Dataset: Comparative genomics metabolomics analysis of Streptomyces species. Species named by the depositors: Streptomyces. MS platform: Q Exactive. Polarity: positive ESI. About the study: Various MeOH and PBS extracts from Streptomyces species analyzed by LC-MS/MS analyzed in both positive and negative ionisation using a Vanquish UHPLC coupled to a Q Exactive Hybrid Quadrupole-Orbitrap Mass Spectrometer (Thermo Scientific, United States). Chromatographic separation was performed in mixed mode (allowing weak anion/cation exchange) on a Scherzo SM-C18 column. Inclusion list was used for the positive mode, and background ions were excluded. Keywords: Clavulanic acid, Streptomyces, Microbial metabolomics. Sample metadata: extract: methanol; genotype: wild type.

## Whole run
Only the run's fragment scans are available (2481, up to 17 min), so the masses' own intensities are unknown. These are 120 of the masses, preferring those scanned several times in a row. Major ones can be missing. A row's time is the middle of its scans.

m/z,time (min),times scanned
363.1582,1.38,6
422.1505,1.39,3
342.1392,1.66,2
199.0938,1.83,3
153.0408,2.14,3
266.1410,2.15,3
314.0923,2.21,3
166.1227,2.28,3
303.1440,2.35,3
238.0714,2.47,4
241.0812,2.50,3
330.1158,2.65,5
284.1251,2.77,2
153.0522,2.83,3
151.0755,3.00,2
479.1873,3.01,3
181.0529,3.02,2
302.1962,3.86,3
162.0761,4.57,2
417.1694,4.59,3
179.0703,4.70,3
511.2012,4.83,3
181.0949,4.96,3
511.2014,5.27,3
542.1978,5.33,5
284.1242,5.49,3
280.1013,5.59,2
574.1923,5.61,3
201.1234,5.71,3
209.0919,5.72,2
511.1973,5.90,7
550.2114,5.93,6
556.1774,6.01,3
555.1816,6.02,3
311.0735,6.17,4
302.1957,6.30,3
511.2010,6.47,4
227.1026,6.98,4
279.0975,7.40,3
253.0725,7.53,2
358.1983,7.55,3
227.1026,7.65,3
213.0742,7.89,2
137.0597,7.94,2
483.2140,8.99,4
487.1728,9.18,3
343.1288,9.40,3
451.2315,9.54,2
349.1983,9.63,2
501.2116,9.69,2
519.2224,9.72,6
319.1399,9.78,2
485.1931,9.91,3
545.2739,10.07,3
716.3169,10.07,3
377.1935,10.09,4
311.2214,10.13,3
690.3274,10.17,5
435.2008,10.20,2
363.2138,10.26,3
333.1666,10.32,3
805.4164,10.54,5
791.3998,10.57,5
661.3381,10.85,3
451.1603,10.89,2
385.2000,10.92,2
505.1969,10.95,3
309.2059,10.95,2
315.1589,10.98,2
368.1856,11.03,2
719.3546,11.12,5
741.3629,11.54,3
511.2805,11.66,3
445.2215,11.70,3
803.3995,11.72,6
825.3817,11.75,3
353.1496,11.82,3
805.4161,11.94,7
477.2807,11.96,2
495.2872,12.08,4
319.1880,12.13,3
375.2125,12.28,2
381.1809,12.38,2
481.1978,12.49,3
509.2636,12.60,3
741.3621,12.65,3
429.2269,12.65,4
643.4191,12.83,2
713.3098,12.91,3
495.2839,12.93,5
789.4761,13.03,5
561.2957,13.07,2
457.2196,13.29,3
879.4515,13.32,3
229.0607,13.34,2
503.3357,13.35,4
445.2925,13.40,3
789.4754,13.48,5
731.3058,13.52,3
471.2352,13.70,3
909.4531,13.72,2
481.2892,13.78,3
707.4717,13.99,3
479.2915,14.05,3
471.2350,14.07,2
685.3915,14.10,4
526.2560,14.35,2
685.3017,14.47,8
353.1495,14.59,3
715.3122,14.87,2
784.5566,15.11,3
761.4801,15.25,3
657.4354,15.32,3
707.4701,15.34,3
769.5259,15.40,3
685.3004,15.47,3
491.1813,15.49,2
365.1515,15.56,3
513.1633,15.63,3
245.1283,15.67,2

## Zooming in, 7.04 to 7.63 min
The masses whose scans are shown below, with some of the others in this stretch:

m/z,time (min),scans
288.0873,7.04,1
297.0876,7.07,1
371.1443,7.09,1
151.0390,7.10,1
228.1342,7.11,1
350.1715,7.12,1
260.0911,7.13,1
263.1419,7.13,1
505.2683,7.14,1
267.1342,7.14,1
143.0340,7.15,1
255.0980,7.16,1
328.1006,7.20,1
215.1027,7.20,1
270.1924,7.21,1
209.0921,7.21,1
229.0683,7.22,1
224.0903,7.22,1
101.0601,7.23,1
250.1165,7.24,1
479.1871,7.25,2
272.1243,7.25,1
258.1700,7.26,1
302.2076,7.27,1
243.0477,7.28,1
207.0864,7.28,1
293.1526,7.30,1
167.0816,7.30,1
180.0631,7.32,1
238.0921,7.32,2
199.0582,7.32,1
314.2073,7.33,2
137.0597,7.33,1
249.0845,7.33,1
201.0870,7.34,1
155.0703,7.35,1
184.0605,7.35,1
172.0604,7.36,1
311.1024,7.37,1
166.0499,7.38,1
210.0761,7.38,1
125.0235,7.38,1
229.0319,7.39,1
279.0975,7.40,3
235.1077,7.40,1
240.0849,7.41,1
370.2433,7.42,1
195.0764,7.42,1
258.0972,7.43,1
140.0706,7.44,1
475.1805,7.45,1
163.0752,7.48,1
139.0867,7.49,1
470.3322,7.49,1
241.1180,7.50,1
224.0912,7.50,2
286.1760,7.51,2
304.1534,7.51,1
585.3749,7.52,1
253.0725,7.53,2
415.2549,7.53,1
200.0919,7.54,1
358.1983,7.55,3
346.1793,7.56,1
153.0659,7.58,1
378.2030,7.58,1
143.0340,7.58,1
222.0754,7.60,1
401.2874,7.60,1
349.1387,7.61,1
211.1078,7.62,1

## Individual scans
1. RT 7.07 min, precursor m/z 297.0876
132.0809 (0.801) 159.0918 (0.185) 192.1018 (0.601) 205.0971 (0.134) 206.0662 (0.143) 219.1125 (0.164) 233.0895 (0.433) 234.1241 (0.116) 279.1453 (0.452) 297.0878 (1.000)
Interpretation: Low-mass fragments fit 159.0918 C10H11N2+, 132.0809 C9H10N+. Formula: undetermined. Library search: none.

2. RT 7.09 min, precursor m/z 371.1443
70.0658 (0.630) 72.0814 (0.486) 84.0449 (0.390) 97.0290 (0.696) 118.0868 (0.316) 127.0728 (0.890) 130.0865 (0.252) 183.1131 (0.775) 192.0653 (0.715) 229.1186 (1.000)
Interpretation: Low-mass fragments fit 130.0865 C6H12NO2+, 118.0868 C5H12NO2+, 97.0290 C5H5O2+, 84.0449 C4H6NO+. Formula: undetermined. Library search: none.

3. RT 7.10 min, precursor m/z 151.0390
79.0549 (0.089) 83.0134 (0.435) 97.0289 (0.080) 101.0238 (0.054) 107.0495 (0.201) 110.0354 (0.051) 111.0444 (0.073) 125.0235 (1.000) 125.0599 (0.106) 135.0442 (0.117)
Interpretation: Ion formula C8H7O3+; adduct and structure open. Estimated probability 1.00.
Fragment ions: 79.0549 C6H7+ (C2O3 lost); 83.0134 C4H3O2+ (C4H4O lost); 97.0289 C5H5O2+ (C3H2O lost); 101.0238 C4H5O3+ (C4H2 lost); 107.0495 C7H7O+ (CO2 lost); 125.0235 C6H5O3+ (C2H2 lost)

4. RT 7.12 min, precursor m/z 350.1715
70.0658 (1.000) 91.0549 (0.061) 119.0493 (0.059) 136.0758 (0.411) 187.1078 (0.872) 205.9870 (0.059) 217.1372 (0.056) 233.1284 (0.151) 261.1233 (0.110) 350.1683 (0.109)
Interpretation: Tentatively Tyr-Pro-Ala, CC(NC(=O)C1CCCN1C(=O)C(N)Cc1ccc(O)cc1)C(=O)O or a related isomer (C17H23N3O5, [M+H]+). Estimated probability 0.63.
Fragment ions: 70.0658 C4H8N+; 91.0549 C7H7+; 119.0493 C8H7O+; 136.0758 C8H10NO+; 187.1078 C8H15N2O3+ (C9H9NO2 lost); 233.1284 C13H17N2O2+ (C4H7NO3 lost); 261.1233 C14H17N2O3+ (C3H7NO2 lost); 350.1683 C17H24N3O5+ precursor

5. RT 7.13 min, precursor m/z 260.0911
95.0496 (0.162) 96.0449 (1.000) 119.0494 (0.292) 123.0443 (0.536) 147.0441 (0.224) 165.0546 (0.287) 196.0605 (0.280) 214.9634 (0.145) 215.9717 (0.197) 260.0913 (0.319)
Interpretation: C14H14NO4+; most likely C14H14NO4 as [M]+. No structure assigned. Estimated probability 0.87.
Ranked candidates for C14H14NO4 [M]+: O=C(O)C(Cc1ccc(O)cc1)[n+]1cccc(O)c1 (in silico) (22%); none of these (78%)
Fragment ions: 95.0496 C6H7O+ (C8H7NO3 lost); 96.0449 C5H6NO+ (C9H8O3 lost); 119.0494 C8H7O+ (C6H7NO3 lost); 123.0443 C7H7O2+ (C7H7NO2 lost); 147.0441 C9H7O2+ (C5H7NO2 lost); 165.0546 C9H9O3+ (C5H5NO lost); 196.0605 C9H10NO4+ (C5H4 lost); 260.0913 C14H14NO4+ precursor

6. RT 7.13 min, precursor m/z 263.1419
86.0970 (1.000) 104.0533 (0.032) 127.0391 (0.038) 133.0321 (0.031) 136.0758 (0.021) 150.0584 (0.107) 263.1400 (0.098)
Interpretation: C11H23N2O3S+; most likely C11H22N2O3S as [M+H]+. No structure assigned. Estimated probability 0.91.
Ranked candidates for C11H22N2O3S [M+H]+: Leu-met, CSCCC(NC(=O)C(N)CC(C)C)C(=O)O (17%); H-Ile-Met-OH, CCC(C)C(N)C(=O)NC(CCSC)C(=O)O (7%); none of these (76%)
Fragment ions: 86.0970 C5H12N+ (C6H11NO3S lost); 150.0584 C5H12NO2S+ (C6H11NO lost); 263.1400 C11H23N2O3S+ precursor

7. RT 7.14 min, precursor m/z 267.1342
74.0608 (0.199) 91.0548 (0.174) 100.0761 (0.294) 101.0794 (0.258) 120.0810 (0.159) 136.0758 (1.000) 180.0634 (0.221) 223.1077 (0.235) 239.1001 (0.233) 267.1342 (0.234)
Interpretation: Tentative composition C13H19N2O4+. Estimated probability 0.52. Class: Carboxylic acids and derivatives.
Fragment ions: 74.0608 C3H8NO+ (C10H11NO3 lost); 91.0548 C7H7+ (C6H12N2O4 lost); 100.0761 C5H10NO+ (C8H9NO3 lost); 120.0810 C8H10N+ (C5H9NO4 lost); 136.0758 C8H10NO+ (C5H9NO3 lost); 223.1077 C11H15N2O3+ (C2H4O lost); 267.1342 C13H19N2O4+ precursor

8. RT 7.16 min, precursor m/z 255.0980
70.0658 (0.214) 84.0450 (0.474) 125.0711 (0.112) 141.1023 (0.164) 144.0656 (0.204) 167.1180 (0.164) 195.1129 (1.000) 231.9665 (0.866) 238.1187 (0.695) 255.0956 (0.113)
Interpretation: Low-mass fragments fit 167.1180 C9H15N2O+, 144.0656 C6H10NO3+, 141.1023 C7H13N2O+, 125.0711 C6H9N2O+, 84.0450 C4H6NO+. Formula: undetermined. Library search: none.

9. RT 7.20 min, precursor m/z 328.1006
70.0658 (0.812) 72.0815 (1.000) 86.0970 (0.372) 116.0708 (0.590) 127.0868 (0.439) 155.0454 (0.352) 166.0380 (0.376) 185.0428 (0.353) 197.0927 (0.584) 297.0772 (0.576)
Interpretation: Low-mass fragments fit 155.0454 C6H7N2O3+, 127.0868 C6H11N2O+, 116.0708 C5H10NO2+, 86.0970 C5H12N+. Formula: undetermined. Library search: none.

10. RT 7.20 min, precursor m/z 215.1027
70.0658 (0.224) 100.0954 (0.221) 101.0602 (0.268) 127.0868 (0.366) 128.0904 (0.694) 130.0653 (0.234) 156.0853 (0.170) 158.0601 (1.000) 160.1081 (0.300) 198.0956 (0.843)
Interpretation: Ion formula C9H15N2O4+; adduct and structure open. This scan alone may not settle the call.

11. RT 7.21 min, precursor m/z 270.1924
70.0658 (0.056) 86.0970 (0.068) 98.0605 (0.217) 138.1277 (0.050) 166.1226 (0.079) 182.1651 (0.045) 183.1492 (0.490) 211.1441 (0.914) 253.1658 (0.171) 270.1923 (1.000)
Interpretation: C12H24N5O2+; most likely C12H23N5O2 as [M+H]+. No structure assigned. Estimated probability 0.99.
Ranked candidates for C12H23N5O2 [M+H]+: cyclo(L-Leu-Arg), CC(C)CC1NC(=O)C(CCCNC(=N)N)NC1=O (44%); CCC(C)C1NC(=O)C(CCCNC(=N)N)NC1=O (in silico) (7%); none of these (49%)
Fragment ions: 70.0658 C4H8N+; 86.0970 C5H12N+ (C7H12N4O2 lost); 98.0605 C5H8NO+ (C7H16N4O lost); 138.1277 C9H16N+ (C3H8N4O2 lost); 166.1226 C10H16NO+ (C2H8N4O lost); 182.1651 C10H20N3+ (C2H4N2O2 lost); 183.1492 C10H19N2O+ (C2H5N3O lost); 211.1441 C11H19N2O2+ (CH5N3 lost); 253.1658 C12H21N4O2+ (NH3 lost); 270.1923 C12H24N5O2+ precursor

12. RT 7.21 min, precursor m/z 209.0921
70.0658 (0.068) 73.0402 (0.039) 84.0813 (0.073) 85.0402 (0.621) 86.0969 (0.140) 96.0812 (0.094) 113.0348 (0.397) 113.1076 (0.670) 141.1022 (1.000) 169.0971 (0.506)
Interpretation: Tentative composition C10H13N2O3+. Estimated probability 0.65.
Fragment ions: 70.0658 C4H8N+ (C6H5NO3 lost); 84.0813 C5H10N+ (C5H3NO3 lost); 85.0402 C3H5N2O+ (C7H8O2 lost); 96.0812 C6H10N+ (C4H3NO3 lost); 113.0348 C4H5N2O2+ (C6H8O lost)

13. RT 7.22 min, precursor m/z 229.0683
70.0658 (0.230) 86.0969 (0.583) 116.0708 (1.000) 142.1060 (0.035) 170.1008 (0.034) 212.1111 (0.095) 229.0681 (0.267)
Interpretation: Formula: undetermined. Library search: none.

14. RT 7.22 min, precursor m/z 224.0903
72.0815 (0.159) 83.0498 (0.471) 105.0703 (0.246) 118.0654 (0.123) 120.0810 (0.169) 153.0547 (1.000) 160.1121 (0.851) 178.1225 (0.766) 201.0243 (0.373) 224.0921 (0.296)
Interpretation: Low-mass fragments fit 153.0547 C8H9O3+, 120.0810 C8H10N+, 118.0654 C8H8N+, 105.0703 C8H9+, 83.0498 C5H7O+. Formula: undetermined. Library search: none.

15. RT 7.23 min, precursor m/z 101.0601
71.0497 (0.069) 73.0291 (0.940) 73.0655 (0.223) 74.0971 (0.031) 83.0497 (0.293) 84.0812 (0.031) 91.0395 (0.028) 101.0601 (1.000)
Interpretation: C5H9O2+; most likely C5H8O2 as [M+H]+. No structure assigned. Estimated probability 0.78.
Ranked candidates for C5H8O2 [M+H]+: 2(3H)-Furanone, dihydro-3-methyl-, (R)-, CC1CCOC1=O (4%); Gamma-Valerolactone, CC1CCC(=O)O1 (4%); 1,5-dioxaspiro[3.3]heptane, C1CC2(CCO2)O1 (4%); 2-ethenyloxetan-2-ol, C=CC1(O)CCO1 (4%); Ethyl acrylate, C=CC(=O)OCC (4%); none of these (80%)
Fragment ions: 71.0497 C4H7O+ (CH2O lost); 73.0291 C3H5O2+ (C2H4 lost); 73.0655 C4H9O+ (CO lost); 83.0497 C5H7O+ (H2O lost); 101.0601 C5H9O2+ precursor

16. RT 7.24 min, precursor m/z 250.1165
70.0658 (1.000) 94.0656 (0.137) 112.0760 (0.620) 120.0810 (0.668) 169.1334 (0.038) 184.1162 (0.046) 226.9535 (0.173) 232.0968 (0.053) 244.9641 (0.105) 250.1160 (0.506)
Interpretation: C10H17N3NaO3+; most likely C10H17N3O3 as [M+Na]+. No structure assigned. Another ion of the same compound would help confirm this. Estimated probability 0.81.
Fragment ions: 70.0658 C4H8N+ (C6H9N2NaO3 lost); 94.0656 C6H8N+ (C4H9N2NaO3 lost); 112.0760 C6H10NO+ (C4H7N2NaO2 lost); 120.0810 C8H10N+ (C2H7N2NaO3 lost); 250.1160 C10H17N3NaO3+ precursor

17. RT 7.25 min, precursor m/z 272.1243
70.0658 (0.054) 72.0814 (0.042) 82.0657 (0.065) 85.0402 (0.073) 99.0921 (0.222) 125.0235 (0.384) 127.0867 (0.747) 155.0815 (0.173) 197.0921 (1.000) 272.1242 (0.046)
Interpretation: C11H18N3O5+; most likely C11H17N3O5 as [M+H]+. No structure assigned. Estimated probability 0.72.
Ranked candidates for C11H17N3O5 [M+H]+: CC(C)C1N=C(O)C(CC(=O)NCC(=O)O)N=C1O (in silico) (17%); none of these (83%)
Fragment ions: 70.0658 C4H8N+; 72.0814 C4H10N+; 82.0657 C5H8N+ (C6H10N2O5 lost); 85.0402 C3H5N2O+ (C8H13NO4 lost); 99.0921 C5H11N2+ (C6H7NO5 lost); 125.0235 C6H5O3+ (C5H13N3O2 lost); 127.0867 C6H11N2O+ (C5H7NO4 lost); 155.0815 C7H11N2O2+ (C4H7NO3 lost); 197.0921 C9H13N2O3+ (C2H5NO2 lost); 272.1242 C11H18N3O5+ precursor

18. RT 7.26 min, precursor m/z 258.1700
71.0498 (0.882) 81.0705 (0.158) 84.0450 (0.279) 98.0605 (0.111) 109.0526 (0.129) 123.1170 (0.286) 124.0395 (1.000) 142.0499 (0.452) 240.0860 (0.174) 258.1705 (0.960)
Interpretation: C13H24NO4+; most likely C13H23NO4 as [M+H]+. No structure assigned. Estimated probability 0.79.
Fragment ions: 71.0498 C4H7O+ (C9H17NO3 lost); 81.0705 C6H9+ (C7H15NO4 lost); 84.0450 C4H6NO+ (C9H18O3 lost); 98.0605 C5H8NO+ (C8H16O3 lost); 109.0526 C6H7NO+•; 123.1170 C9H15+ (C4H9NO4 lost); 124.0395 C6H6NO2+; 142.0499 C6H8NO3+ (C7H16O lost); 258.1705 C13H24NO4+ precursor

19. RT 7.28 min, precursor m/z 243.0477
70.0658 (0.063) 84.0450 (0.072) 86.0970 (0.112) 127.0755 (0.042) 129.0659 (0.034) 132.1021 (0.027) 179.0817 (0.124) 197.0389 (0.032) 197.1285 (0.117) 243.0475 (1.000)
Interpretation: Low-mass fragments fit 84.0450 C4H6NO+. Formula: undetermined. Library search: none.

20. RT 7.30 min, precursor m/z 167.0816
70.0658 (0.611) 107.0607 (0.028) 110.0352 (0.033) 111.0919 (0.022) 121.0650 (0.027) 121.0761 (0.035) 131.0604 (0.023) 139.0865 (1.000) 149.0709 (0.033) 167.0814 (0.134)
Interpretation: Ion formula C8H11N2O2+; adduct and structure open. Estimated probability 0.99.
Ranked candidates for C8H10N2O2 [M+H]+: C=C1NC(=O)C2CCCN2C1=O (29%); none of these (71%)
Fragment ions: 70.0658 C4H8N+ (C4H3NO2 lost); 139.0865 C7H11N2O+ (CO lost); 167.0814 C8H11N2O2+ precursor

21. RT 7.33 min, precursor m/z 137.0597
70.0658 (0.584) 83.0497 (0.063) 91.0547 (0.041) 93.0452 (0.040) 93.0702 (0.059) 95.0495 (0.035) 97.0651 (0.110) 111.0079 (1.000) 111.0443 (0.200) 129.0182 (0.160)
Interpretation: Low-mass fragments fit 111.0443 C6H7O2+, 97.0651 C6H9O+, 93.0702 C7H9+, 83.0497 C5H7O+. Formula: undetermined. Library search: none.

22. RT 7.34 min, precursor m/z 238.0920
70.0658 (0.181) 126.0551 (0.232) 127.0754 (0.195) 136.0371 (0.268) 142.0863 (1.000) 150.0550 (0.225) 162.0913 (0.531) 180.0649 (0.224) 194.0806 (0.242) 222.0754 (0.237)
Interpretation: C8H16NO7+; most likely C8H15NO7 as [M+H]+. No structure assigned. Estimated probability 0.76.
Fragment ions: 70.0658 C4H8N+ (C4H8O7 lost); 126.0551 C6H8NO2+; 127.0754 C7H11O2+ (CH5NO5 lost); 142.0863 C7H12NO2+ (CH4O5 lost)

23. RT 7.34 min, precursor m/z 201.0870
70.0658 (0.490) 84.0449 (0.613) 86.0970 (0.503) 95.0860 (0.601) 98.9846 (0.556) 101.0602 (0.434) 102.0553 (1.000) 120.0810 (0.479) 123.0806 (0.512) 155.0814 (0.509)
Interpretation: C8H13N2O4+; most likely C8H12N2O4 as [M+H]+. No structure assigned. Estimated probability 0.82. Class: Carboxylic acids and derivatives.
Fragment ions: 70.0658 C4H8N+ (C4H5NO4 lost); 84.0449 C4H6NO+ (C4H7NO3 lost); 86.0970 C5H12N+ (C3HNO4 lost); 95.0860 C7H11+ (CH2N2O4 lost); 101.0602 C5H9O2+ (C3H4N2O2 lost); 102.0553 C4H8NO2+ (C4H5NO2 lost); 155.0814 C7H11N2O2+ (CH2O2 lost)

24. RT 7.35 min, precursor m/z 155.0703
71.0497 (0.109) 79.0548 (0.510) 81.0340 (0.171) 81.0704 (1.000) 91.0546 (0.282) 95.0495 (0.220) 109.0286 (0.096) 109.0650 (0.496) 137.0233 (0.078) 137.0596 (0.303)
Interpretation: Ion formula C8H11O3+; adduct and structure open. Estimated probability 1.00.
Fragment ions: 71.0497 C4H7O+ (C4H4O2 lost); 79.0548 C6H7+ (C2H4O3 lost); 81.0340 C5H5O+ (C3H6O2 lost); 81.0704 C6H9+ (C2H2O3 lost); 91.0546 C7H7+ (CH2O2 + H2O lost); 95.0495 C6H7O+ (C2H4O2 lost); 109.0286 C6H5O2+ (C2H6O lost); 109.0650 C7H9O+ (CH2O2 lost); 137.0596 C8H9O2+ (H2O lost)

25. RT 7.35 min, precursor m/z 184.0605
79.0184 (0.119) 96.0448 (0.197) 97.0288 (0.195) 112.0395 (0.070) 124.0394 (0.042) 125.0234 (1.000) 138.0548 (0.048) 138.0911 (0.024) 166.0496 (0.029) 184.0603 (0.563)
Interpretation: Ion formula C8H10NO4+; adduct and structure open. Estimated probability 1.00.
Fragment ions: 79.0184 C5H3O+ (C3H7NO3 lost); 96.0448 C5H6NO+ (C3H4O3 lost); 97.0288 C5H5O2+ (C3H5NO2 lost); 112.0395 C5H6NO2+ (C3H4O2 lost); 124.0394 C6H6NO2+ (C2H4O2 lost); 125.0234 C6H5O3+ (C2H5NO lost); 138.0548 C7H8NO2+ (CH2O2 lost); 184.0603 C8H10NO4+ precursor

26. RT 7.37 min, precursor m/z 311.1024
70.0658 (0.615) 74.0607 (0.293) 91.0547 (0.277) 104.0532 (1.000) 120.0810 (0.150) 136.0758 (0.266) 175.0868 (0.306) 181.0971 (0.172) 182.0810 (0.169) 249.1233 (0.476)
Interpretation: Tentative composition C17H15N2O4+. The call may need more than this one scan.

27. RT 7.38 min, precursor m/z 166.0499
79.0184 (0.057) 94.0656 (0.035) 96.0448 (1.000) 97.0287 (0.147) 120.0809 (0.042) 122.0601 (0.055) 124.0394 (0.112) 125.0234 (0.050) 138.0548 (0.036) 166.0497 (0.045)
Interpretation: Ion formula C8H8NO3+; adduct and structure open. Estimated probability 0.99.
Fragment ions: 79.0184 C5H3O+ (C3H5NO2 lost); 96.0448 C5H6NO+ (C3H2O2 lost); 97.0287 C5H5O2+ (C3H3NO lost); 122.0601 C7H8NO+ (CO2 lost); 124.0394 C6H6NO2+ (C2H2O lost); 125.0234 C6H5O3+ (C2H3N lost); 166.0497 C8H8NO3+ precursor

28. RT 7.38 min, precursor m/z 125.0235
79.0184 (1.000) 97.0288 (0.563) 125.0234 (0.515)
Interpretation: Ion formula C6H5O3+; adduct and structure open. Possibly formed in the source. Estimated probability 1.00.
Fragment ions: 79.0184 C5H3O+ (CH2O2 lost); 97.0288 C5H5O2+ (CO lost); 125.0234 C6H5O3+ precursor

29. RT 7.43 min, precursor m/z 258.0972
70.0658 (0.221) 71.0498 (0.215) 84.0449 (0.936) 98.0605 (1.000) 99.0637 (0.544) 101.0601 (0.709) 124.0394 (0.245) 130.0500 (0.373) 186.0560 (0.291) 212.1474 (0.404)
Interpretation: C11H16NO6+; most likely C11H15NO6 as [M+H]+. No structure assigned. Estimated probability 0.84.
Fragment ions: 70.0658 C4H8N+ (C7H8O6 lost); 71.0498 C4H7O+ (C7H9NO5 lost); 84.0449 C4H6NO+ (C7H10O5 lost); 98.0605 C5H8NO+ (C6H8O5 lost); 101.0601 C5H9O2+ (C6H7NO4 lost); 124.0394 C6H6NO2+ (C5H10O4 lost); 130.0500 C5H8NO3+ (C6H8O3 lost); 186.0560 C11H8NO2+

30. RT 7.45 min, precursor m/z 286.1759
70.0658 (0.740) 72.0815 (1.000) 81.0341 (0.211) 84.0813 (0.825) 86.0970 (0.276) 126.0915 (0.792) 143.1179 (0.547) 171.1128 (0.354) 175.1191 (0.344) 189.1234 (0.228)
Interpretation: C13H24N3O4+; most likely C13H23N3O4 as [M+H]+. No structure assigned. Estimated probability 0.97. Class: Carboxylic acids and derivatives.
Fragment ions: 70.0658 C4H8N+; 72.0815 C4H10N+; 81.0341 C5H5O+; 84.0813 C5H10N+; 86.0970 C5H12N+; 126.0915 C7H12NO+ (C6H12N2O3 lost); 143.1179 C7H15N2O+ (C6H9NO3 lost); 171.1128 C8H15N2O2+ (C5H9NO2 lost); 189.1234 C8H17N2O3+ (C5H7NO lost)

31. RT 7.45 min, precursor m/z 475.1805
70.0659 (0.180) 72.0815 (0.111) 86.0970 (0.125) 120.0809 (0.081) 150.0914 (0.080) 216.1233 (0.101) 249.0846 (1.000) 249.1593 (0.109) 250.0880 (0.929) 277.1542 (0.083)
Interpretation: Low-mass fragments fit 150.0914 C9H12NO+, 120.0809 C8H10N+, 86.0970 C5H12N+. Formula: undetermined. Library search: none.

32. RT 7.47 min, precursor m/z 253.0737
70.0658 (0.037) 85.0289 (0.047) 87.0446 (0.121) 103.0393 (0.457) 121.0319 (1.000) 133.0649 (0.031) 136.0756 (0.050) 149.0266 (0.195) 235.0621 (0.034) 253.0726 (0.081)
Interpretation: Precursor loses C5H8O4 to 121.0319. Formula candidates: C9H17O6S+ 0.86. Top candidate: [M+H]+ of C9H16O6S. Under C9H17O6S+: fragment formulas: 149.0266 C5H9O3S+, 121.0319 C4H9O2S+, 103.0393 C4H7O3+, 87.0446 C4H7O2+, 85.0289 C4H5O2+. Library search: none.

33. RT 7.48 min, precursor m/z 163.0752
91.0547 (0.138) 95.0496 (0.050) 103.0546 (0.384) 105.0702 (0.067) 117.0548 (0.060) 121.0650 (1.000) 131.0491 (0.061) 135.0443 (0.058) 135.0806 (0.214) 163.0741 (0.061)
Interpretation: Ion formula C10H11O2+; adduct and structure open. Estimated probability 1.00.
Fragment ions: 91.0547 C7H7+ (C3H4O2 lost); 95.0496 C6H7O+ (C4H4O lost); 103.0546 C8H7+ (C2H4O2 lost); 105.0702 C8H9+ (C2H2O2 lost); 121.0650 C8H9O+ (C2H2O lost); 131.0491 C9H7O+ (CH4O lost); 135.0443 C8H7O2+ (C2H4 lost); 135.0806 C9H11O+ (CO lost); 163.0741 C10H11O2+ precursor

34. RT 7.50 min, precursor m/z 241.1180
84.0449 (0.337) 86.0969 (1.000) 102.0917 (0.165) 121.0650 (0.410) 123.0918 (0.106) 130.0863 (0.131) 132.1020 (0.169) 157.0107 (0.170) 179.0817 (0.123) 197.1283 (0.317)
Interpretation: Tentative composition C11H17N2O4+. Estimated probability 0.63.
Fragment ions: 84.0449 C4H6NO+ (C7H11NO3 lost); 86.0969 C5H12N+ (C6H5NO4 lost); 102.0917 C5H12NO+ (C6H5NO3 lost); 121.0650 C8H9O+ (C3H8N2O3 lost); 123.0918 C7H11N2+ (C4H6O4 lost); 130.0863 C6H12NO2+ (C5H5NO2 lost); 132.1020 C6H14NO2+ (C5H3NO2 lost); 179.0817 C9H11N2O2+ (C2H6O2 lost); 197.1283 C10H17N2O2+ (CO2 lost)

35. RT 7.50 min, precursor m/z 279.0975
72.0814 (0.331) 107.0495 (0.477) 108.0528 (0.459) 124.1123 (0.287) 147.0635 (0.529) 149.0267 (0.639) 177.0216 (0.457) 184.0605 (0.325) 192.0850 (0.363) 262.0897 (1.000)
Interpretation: C13H15N2O5+; most likely C13H14N2O5 as [M+H]+. No structure assigned. This scan alone may not settle the call. Estimated probability 0.91.
Ranked candidates for C13H14N2O5 [M+H]+: O=C(O)CC1NC(=O)C(Cc2ccc(O)cc2)NC1=O (in silico) (17%); none of these (83%)
Fragment ions: 72.0814 C4H10N+; 107.0495 C7H7O+ (C6H8N2O4 lost); 184.0605 C8H10NO4+ (C5H5NO lost)

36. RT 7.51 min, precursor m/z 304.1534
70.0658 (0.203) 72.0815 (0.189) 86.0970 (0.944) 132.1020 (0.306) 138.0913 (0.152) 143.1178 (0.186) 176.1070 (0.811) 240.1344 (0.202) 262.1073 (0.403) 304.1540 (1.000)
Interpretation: Precursor loses C3H6 to 262.1073. Low-mass fragments fit 143.1178 C7H15N2O+, 138.0913 C8H12NO+, 132.1020 C6H14NO2+, 86.0970 C5H12N+. Formula: undetermined. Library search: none.

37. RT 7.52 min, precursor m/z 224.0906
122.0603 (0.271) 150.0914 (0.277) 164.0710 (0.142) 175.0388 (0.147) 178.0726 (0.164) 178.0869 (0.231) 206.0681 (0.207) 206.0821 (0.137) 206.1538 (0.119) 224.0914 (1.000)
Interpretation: Precursor loses C2H2O3 to 150.0914. Low-mass fragments fit 150.0914 C9H12NO+, 122.0603 C7H8NO+. Formula: undetermined. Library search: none.

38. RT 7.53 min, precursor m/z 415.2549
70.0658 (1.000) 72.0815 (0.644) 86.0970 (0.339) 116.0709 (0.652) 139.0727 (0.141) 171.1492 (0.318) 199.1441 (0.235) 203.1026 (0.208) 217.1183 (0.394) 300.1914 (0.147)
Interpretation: C19H35N4O6+; most likely C19H34N4O6 as [M+H]+. No structure assigned. Estimated probability 0.94.
Fragment ions: 70.0658 C4H8N+; 72.0815 C4H10N+; 86.0970 C5H12N+; 116.0709 C5H10NO2+; 171.1492 C9H19N2O+; 199.1441 C10H19N2O2+; 203.1026 C8H15N2O4+; 217.1183 C9H17N2O4+ (C10H18N2O2 lost); 300.1914 C14H26N3O4+ (C5H9NO2 lost)

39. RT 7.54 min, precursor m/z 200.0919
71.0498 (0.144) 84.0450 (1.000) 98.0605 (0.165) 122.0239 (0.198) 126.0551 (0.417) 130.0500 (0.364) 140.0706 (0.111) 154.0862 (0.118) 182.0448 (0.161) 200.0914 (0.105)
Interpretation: C9H14NO4+; most likely C9H13NO4 as [M+H]+. No structure assigned. Estimated probability 0.84.
Fragment ions: 71.0498 C4H7O+ (C5H7NO3 lost); 84.0450 C4H6NO+ (C5H8O3 lost); 98.0605 C5H8NO+ (C4H6O3 lost); 122.0239 C6H4NO2+; 126.0551 C6H8NO2+ (C3H6O2 lost); 130.0500 C5H8NO3+ (C4H6O lost); 140.0706 C7H10NO2+ (C2H4O2 lost); 154.0862 C8H12NO2+ (CH2O2 lost); 200.0914 C9H14NO4+ precursor

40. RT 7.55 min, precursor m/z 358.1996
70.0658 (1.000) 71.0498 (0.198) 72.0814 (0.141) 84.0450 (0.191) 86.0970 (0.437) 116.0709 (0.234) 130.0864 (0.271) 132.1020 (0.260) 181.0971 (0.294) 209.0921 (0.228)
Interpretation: Low-mass fragments fit 132.1020 C6H14NO2+, 130.0864 C6H12NO2+, 116.0709 C5H10NO2+, 86.0970 C5H12N+, 84.0450 C4H6NO+. Formula: undetermined. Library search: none.

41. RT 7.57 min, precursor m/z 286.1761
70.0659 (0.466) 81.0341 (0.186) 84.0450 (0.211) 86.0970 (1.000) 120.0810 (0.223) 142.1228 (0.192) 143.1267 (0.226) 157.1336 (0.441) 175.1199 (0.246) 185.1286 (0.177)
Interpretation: Tentative composition C13H24N3O4+. Estimated probability 0.55.
Fragment ions: 70.0659 C4H8N+; 81.0341 C5H5O+; 84.0450 C4H6NO+; 86.0970 C5H12N+; 120.0810 C8H10N+ (C5H14N2O4 lost); 142.1228 C8H16NO+ (C5H8N2O3 lost); 157.1336 C8H17N2O+ (C5H7NO3 lost); 185.1286 C9H17N2O2+ (C4H7NO2 lost)

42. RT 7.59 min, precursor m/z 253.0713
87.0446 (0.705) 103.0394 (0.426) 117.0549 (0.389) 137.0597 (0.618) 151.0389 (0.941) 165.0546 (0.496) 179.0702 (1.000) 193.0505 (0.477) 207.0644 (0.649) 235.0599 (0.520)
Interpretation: Precursor loses H2O to 235.0599, C2H4O2 to 193.0505, C2H2O3 to 179.0702. Low-mass fragments fit 151.0389 C8H7O3+, 117.0549 C5H9O3+, 103.0394 C4H7O3+, 87.0446 C4H7O2+. Formula: undetermined. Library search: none.

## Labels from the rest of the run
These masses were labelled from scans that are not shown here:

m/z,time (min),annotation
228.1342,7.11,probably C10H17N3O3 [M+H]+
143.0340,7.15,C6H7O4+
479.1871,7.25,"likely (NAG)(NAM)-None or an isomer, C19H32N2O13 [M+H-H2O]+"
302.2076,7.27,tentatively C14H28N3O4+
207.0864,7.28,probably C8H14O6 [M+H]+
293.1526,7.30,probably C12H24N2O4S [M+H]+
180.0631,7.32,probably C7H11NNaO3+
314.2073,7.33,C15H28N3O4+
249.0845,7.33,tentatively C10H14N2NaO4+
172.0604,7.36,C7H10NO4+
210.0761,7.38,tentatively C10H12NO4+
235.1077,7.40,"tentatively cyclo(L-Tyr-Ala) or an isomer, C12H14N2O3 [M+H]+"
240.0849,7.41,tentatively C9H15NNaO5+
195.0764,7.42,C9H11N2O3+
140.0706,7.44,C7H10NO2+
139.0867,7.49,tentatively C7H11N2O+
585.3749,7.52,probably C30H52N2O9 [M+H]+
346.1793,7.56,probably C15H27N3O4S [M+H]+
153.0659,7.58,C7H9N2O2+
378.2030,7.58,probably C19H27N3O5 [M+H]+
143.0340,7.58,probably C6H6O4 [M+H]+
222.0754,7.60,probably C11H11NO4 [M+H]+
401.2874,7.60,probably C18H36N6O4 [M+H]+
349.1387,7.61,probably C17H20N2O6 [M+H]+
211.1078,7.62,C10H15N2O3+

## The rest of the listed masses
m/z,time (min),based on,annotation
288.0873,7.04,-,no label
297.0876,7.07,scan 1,no label
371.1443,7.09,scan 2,no label
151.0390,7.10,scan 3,C8H7O3+
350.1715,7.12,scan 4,"tentatively Tyr-Pro-Ala or an isomer, C17H23N3O5 [M+H]+"
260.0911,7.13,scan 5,probably C14H14NO4 [M]+
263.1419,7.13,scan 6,probably C11H22N2O3S [M+H]+
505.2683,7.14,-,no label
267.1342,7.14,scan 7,tentatively C13H19N2O4+
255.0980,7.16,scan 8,no label
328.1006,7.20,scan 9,no label
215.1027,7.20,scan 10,probably C9H15N2O4+
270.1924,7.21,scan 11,probably C12H23N5O2 [M+H]+
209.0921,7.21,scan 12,tentatively C10H13N2O3+
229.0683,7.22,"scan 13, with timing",probably [M+Na]+ of the molecule that gives 207.0864 (C8H14O6)
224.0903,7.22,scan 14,no label
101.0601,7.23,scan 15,probably C5H8O2 [M+H]+
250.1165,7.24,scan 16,probably C10H17N3O3 [M+Na]+
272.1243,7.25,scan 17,probably C11H17N3O5 [M+H]+
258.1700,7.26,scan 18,probably C13H23NO4 [M+H]+
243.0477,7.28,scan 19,no label
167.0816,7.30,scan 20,C8H11N2O2+
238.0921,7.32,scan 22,probably C8H15NO7 [M+H]+
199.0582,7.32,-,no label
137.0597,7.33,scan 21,no label
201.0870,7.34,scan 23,probably C8H12N2O4 [M+H]+
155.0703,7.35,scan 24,C8H11O3+
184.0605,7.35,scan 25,C8H10NO4+
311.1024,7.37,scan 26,tentatively C17H15N2O4+
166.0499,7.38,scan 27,C8H8NO3+
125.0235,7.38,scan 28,C6H5O3+
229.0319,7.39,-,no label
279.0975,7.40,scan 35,probably C13H14N2O5 [M+H]+
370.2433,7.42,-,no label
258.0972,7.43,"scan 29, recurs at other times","probably C11H15NO6 [M+H]+ (perhaps background, or a peak's tail)"
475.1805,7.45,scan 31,no label
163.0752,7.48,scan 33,C10H11O2+
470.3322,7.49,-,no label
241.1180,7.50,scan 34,tentatively C11H17N2O4+
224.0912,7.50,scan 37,no label
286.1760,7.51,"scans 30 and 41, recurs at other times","probably C13H23N3O4 [M+H]+ (perhaps background, or a peak's tail)"
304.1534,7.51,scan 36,no label
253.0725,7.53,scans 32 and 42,no label
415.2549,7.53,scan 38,probably C19H34N4O6 [M+H]+
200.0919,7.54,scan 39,probably C9H13NO4 [M+H]+
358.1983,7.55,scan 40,no label

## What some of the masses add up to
- At 7.28 min, 2 masses probably come from one molecule, C8H14O6: 207.0864 [M+H]+ and 229.0683 [M+Na]+.